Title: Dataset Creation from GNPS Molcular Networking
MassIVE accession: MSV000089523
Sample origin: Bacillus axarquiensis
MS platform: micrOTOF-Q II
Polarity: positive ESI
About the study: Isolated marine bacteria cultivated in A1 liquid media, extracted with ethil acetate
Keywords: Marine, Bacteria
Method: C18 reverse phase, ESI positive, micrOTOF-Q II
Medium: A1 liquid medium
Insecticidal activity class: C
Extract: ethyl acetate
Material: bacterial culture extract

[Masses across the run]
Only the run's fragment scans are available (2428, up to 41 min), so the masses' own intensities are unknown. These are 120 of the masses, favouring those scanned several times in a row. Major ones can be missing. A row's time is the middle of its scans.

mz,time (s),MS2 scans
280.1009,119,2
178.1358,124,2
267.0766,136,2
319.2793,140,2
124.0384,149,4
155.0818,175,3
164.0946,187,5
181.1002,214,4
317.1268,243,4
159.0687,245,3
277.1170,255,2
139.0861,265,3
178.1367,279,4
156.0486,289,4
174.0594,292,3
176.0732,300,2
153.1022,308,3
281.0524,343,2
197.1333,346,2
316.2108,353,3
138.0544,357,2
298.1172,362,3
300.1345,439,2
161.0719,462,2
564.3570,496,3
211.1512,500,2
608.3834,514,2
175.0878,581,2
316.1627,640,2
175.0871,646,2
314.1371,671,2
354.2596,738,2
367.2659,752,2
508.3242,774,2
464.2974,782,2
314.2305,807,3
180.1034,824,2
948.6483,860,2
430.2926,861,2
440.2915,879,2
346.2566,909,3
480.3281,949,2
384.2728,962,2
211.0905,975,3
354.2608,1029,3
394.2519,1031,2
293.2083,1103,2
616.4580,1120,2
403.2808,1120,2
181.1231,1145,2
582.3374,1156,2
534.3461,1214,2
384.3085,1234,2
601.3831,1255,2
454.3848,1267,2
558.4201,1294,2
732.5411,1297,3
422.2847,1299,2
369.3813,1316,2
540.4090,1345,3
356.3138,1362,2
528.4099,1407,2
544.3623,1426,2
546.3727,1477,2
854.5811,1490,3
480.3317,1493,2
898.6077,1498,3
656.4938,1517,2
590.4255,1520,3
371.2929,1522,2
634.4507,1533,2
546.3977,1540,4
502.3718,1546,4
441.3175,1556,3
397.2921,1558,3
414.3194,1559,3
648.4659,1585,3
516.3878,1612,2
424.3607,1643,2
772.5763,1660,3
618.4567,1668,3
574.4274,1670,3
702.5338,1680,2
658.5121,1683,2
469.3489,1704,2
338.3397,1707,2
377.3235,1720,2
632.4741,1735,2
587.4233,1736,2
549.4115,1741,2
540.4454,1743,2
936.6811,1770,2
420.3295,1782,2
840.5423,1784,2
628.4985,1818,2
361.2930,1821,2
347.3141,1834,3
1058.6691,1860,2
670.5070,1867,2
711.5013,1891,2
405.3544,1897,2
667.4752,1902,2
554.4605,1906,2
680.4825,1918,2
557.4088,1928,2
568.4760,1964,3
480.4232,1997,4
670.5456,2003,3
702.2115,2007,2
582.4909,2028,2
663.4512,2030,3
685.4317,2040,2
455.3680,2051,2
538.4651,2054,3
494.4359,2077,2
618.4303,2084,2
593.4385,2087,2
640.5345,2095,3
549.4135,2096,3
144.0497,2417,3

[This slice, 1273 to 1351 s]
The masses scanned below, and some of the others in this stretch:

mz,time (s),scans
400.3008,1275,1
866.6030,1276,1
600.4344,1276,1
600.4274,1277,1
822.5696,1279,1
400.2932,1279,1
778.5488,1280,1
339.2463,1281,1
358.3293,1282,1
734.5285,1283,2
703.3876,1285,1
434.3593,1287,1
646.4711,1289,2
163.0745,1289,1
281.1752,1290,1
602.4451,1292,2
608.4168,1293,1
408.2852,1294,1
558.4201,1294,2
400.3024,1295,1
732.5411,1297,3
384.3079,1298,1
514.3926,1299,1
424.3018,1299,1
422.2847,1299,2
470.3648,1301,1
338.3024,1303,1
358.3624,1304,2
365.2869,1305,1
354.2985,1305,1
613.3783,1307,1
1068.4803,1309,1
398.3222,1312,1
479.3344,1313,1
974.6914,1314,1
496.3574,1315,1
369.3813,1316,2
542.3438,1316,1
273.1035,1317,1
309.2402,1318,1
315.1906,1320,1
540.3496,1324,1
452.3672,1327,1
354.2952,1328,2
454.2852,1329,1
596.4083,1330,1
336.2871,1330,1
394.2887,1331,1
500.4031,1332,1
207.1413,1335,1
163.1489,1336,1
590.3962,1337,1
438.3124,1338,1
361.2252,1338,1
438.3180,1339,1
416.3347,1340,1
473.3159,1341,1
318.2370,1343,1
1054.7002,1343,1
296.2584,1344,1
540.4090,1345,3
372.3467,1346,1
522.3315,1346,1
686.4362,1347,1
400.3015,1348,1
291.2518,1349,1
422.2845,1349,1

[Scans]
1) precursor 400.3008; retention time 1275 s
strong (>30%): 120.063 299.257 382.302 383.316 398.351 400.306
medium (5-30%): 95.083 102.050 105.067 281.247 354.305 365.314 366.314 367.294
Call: Precursor loses H2S to 366.314. No confident formula. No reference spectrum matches.

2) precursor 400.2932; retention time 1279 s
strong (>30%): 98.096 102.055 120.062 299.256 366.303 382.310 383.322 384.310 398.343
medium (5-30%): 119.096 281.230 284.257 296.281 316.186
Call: Precursor loses H2S to 366.303. Small ions: 102.055 C4H8NO2+, 98.096 C6H12N+. No confident formula. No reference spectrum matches.

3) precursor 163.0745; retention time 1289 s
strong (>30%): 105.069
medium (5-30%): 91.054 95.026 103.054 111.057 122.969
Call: Ion C10H11O2+, likely [M+H]+ of C10H10O2; structure open.
Chance of each structure for C10H10O2 [M+H]+:
Safrole, C=CCc1ccc2c(c1)OCO2, p=0.34
Isosafrole, CC=Cc1ccc2c(c1)OCO2, p=0.07
other, p=0.59
Annotated peaks:
105.069 C8H9+ (loss of C2H2O2)
103.054 C8H7+ (loss of C2H4O2)
91.054 C7H7+ (loss of C3H4O2)

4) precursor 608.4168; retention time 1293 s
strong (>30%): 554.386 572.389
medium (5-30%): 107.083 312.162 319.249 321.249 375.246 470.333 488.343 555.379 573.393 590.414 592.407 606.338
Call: Precursor loses 3 H2O to 554.386. No confident formula. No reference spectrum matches.

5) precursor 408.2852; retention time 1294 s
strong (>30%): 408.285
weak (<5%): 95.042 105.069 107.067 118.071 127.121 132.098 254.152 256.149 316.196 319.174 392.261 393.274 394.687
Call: Small ions: 127.121 C7H15N2+. No confident formula. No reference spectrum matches.

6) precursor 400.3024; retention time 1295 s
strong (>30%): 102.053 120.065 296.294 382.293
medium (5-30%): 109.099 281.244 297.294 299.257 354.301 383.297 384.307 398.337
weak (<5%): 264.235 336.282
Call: Ion C22H42NO5+, likely [M+H]+ of C22H41NO5; structure open. Class: Carboxylic acids and derivatives.
Chance of each structure for C22H41NO5 [M+H]+:
4-hydroxy-2-(3-oxooctadecanoylamino)butanoic acid, CCCCCCCCCCCCCCCC(=O)CC(=O)NC(CCO)C(=O)O, p=0.17
CCCCCCCCCC(=O)CCCCCCCC(=O)NC(C(=O)O)C(C)O (in silico), p=0.05
other, p=0.78
Annotated peaks:
382.293 C22H40NO4+ (loss of H2O)
354.301 C21H40NO3+ (loss of CH2O2)
299.257 C18H35O3+ (loss of C4H7NO2)
296.294 C19H38NO+ (loss of C3H4O4)
281.244 C18H33O2+ (loss of C4H9NO3)
120.065 C4H10NO3+
109.099 C8H13+
102.053 C4H8NO2+

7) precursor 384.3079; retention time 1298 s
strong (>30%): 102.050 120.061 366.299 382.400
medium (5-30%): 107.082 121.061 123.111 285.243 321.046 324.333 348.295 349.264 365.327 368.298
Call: Composition C22H42NO4+; not identified further. Some main peaks are unassigned, so the spectrum may be mixed.

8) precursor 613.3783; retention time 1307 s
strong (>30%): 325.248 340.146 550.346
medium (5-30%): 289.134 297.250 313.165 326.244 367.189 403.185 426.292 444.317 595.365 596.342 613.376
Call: Precursor loses H2O to 595.365. Candidate ion formulas, none certain: C30H53N4O9+ 0.19. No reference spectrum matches.

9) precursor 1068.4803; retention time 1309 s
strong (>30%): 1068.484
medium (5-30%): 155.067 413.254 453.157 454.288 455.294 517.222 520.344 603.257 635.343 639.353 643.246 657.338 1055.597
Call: Best ion formula, uncertain: C48H78NO25+. This ion alone may not settle the call.
Annotated peaks:
1068.484 C48H78NO25+ (precursor)
657.338 C33H53O13+
643.246 C26H43O18+
639.353 C30H55O14+
603.257 C28H43O14+

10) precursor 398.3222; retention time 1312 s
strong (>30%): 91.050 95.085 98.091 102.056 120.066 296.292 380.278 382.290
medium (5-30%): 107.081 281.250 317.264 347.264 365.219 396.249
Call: Small ions: 102.056 C4H8NO2+. Candidate ion formulas, none certain: C23H44NO4+ 0.33. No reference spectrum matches.

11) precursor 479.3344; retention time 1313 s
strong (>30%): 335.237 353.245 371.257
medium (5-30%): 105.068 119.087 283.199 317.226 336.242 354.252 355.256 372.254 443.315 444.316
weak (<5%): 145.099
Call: Ion C28H47O6+, likely [M+H]+ of C28H46O6; structure open. Some main peaks are unassigned, so the spectrum may be mixed.

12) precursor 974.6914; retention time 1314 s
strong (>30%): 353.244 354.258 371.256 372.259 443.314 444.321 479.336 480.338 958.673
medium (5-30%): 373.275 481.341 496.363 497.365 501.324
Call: Appears at about the same time as scan 11, and together they fit one molecule, C28H46O6, as [M+H]+ there and [2M+NH4]+ here. That would make the ion C56H96NO12+.
Annotated peaks:
496.363 C28H50NO6+
479.336 C28H47O6+
443.314 C28H43O4+
371.256 C24H35O3+
354.258 C20H36NO4+
353.244 C24H33O2+

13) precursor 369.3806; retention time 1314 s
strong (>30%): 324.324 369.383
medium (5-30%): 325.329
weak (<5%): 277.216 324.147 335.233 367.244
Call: Best ion formula, uncertain: C23H49N2O+.
Chance of each structure for C23H48N2O [M+H]+:
Stearamidopropyl dimethylamine, CCCCCCCCCCCCCCCCCC(=O)NCCCN(C)C, p=0.38
N-[3-(dimethylamino)propyl]-16-methylheptadecanamide, CC(C)CCCCCCCCCCCCCCC(=O)NCCCN(C)C, p=0.05
other, p=0.57
Annotated peaks:
369.383 C23H49N2O+ (precursor)
324.324 C21H42NO+ (loss of C2H7N)

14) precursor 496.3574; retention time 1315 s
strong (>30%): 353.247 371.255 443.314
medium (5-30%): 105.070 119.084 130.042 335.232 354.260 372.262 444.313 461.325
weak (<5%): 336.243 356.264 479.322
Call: Comes out with scan 11, and together they fit one molecule, C28H46O6, as [M+H]+ there and [M+NH4]+ here. The ion is then C28H50NO6+.

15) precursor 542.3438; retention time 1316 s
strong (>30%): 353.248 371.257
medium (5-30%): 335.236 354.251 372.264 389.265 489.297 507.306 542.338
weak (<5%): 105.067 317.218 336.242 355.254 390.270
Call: Ion C32H48NO6+, likely [M+NH4]+ of C32H44O6; structure open. Class: Steroids and steroid derivatives.
Annotated peaks:
507.306 C32H43O5+ (loss of H2O + NH3)
489.297 C32H41O4+ (loss of 2 H2O + NH3)
389.265 C24H37O4+ (loss of C8H11NO2)
371.257 C24H35O3+ (loss of C8H13NO3)
353.248 C24H33O2+ (loss of C8H15NO4)
335.236 C24H31O+

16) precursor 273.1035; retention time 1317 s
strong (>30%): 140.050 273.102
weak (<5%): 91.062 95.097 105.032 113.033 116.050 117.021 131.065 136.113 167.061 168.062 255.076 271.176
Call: Ion C18H13N2O+, likely [M+H]+ of C18H12N2O; structure open. This scan alone may not settle the call.
Annotated peaks:
273.102 C18H13N2O+ (precursor)
167.061 C11H7N2+ (loss of C7H6O)
140.050 C10H6N+ (loss of C8H7NO)
116.050 C8H6N+ (loss of C10H7NO)
105.032 C7H5O+ (loss of C11H8N2)

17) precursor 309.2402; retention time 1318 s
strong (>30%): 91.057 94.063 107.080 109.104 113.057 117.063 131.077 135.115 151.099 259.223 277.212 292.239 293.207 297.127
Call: Precursor loses CH4O to 277.212. No confident formula. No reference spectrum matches.

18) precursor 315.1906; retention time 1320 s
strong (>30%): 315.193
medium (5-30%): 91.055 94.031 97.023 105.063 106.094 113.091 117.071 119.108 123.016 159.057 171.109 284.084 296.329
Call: Best ion formula, uncertain: C20H27O3+. This scan alone may not settle the call.

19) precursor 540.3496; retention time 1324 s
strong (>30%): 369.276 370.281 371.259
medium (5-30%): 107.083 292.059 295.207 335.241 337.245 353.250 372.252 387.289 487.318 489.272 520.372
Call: Best ion formula, uncertain: C29H50NO8+. Some main peaks are unassigned, so the spectrum may be mixed.

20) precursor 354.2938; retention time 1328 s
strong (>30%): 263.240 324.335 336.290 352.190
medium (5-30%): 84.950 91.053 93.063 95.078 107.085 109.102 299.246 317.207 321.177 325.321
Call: Small ions: 109.102 C8H13+. No confident formula. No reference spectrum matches.

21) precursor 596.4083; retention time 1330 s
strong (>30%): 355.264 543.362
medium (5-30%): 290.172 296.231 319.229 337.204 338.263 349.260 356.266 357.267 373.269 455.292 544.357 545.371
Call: Candidate ion formulas, none certain: C40H54NO3+ 0.25. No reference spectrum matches.

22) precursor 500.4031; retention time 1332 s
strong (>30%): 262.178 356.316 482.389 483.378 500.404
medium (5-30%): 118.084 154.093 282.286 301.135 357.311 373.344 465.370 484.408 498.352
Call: Best ion formula, uncertain: C27H54N3O5+.
Annotated peaks:
500.404 C27H54N3O5+ (precursor)
483.378 C27H51N2O5+ (loss of NH3)
482.389 C27H52N3O4+ (loss of H2O)
465.370 C27H49N2O4+ (loss of H2O + NH3)
356.316 C21H42NO3+ (loss of C6H12N2O2)
118.084 C5H12NO2+

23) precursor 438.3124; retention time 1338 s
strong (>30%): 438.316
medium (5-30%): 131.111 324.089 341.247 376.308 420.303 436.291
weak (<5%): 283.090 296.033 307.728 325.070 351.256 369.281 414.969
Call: Best ion formula, uncertain: C23H45NNaO5+. This ion alone may not settle the call.

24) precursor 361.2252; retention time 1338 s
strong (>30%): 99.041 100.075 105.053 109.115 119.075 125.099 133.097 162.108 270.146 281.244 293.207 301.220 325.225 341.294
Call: Small ions: 105.053 C4H9O3+. No confident formula. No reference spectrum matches.

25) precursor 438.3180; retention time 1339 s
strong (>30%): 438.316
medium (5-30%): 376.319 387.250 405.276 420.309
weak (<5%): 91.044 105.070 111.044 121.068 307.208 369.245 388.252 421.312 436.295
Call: Composition C23H45NNaO5+; not identified further. This ion alone may not settle the call.

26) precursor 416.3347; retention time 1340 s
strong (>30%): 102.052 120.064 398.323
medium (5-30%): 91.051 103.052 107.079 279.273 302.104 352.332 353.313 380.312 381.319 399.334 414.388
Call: Ion C23H46NO5+, likely [M+H]+ of C23H45NO5; structure open.
Chance of each structure for C23H45NO5 [M+H]+:
CCCCCCCCCCCCCCCCC(O)CC(=O)NC(C(=O)O)C(C)O (in silico), p=0.11
other, p=0.89
Annotated peaks:
398.323 C23H44NO4+ (loss of H2O)
380.312 C23H42NO3+ (loss of 2 H2O)
120.064 C4H10NO3+

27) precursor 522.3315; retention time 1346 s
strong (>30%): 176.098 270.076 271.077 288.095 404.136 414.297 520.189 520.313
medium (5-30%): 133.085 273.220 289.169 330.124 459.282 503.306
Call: No confident formula. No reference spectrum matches.

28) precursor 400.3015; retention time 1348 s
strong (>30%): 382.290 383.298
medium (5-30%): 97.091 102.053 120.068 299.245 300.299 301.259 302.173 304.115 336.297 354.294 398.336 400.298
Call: Precursor loses H2O to 382.290, CH2O2 to 354.294. Small ions: 102.053 C4H8NO2+. No confident formula. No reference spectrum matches.

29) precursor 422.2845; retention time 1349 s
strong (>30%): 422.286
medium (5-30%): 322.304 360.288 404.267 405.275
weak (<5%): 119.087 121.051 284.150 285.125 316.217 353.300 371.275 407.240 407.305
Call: No confident formula. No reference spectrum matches.

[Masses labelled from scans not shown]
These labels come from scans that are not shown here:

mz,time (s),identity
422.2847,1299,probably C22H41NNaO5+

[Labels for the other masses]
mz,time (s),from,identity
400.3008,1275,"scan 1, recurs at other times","not assigned (perhaps background, or a peak's tail)"
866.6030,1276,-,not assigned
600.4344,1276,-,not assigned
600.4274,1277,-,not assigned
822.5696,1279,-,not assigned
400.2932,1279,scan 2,not assigned
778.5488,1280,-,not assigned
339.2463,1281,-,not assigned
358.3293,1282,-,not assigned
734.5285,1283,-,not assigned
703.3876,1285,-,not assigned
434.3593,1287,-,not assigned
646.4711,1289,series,"likely a PEG-type polymer or detergent, one of a series with steps of C2H4O"
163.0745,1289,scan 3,probably C10H10O2 [M+H]+
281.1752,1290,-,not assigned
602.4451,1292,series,"likely a PEG-type polymer or detergent, one of a series with steps of C2H4O"
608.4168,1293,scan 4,not assigned
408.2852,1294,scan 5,not assigned
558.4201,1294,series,"likely a PEG-type polymer or detergent, one of a series with steps of C2H4O"
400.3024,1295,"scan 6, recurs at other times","probably C22H41NO5 [M+H]+ (perhaps background, or a peak's tail)"
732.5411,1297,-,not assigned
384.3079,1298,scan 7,probably C22H42NO4+ (the spectrum may be mixed)
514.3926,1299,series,"likely a PEG-type polymer or detergent, one of a series with steps of C2H4O"
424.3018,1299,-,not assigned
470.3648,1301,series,"likely a PEG-type polymer or detergent, one of a series with steps of C2H4O"
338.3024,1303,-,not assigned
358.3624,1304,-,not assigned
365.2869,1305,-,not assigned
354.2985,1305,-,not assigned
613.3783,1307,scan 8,not assigned
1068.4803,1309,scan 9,tentatively C48H78NO25+
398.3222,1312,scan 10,not assigned
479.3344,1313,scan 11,probably C28H46O6 [M+H]+ (the spectrum may be mixed)
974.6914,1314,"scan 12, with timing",probably [2M+NH4]+ of the molecule that gives 479.3344 (C28H46O6)
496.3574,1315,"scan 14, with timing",probably [M+NH4]+ of the molecule that gives 479.3344 (C28H46O6)
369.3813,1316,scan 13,tentatively C23H49N2O+
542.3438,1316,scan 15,probably C32H44O6 [M+NH4]+
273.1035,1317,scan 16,probably C18H12N2O [M+H]+
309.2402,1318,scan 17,not assigned
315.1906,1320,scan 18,tentatively C20H27O3+
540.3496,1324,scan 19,tentatively C29H50NO8+ (the spectrum may be mixed)
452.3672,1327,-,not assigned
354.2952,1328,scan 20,not assigned
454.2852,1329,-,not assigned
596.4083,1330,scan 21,not assigned
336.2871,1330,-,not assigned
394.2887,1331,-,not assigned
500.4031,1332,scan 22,tentatively C27H54N3O5+
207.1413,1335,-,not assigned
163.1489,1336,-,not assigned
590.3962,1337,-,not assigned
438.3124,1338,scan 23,tentatively C23H45NNaO5+
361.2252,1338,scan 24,not assigned
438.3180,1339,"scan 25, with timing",probably [M+Na]+ of the molecule that gives 416.3347 (C23H45NO5)
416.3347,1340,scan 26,probably C23H45NO5 [M+H]+
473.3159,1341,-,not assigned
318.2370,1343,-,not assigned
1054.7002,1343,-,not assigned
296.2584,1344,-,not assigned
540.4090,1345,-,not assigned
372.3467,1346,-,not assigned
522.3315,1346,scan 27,not assigned
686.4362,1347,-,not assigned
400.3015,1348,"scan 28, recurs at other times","not assigned (perhaps background, or a peak's tail)"
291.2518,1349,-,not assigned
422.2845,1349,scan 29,not assigned

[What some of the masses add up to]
- At 1313 s, 3 masses probably come from one molecule, C28H46O6: 479.3344 [M+H]+, 496.3574 [M+NH4]+ and 974.6914 [2M+NH4]+.
- At 1340 s, 2 masses probably come from one molecule, C23H45NO5: 416.3347 [M+H]+ and 438.3180 [M+Na]+.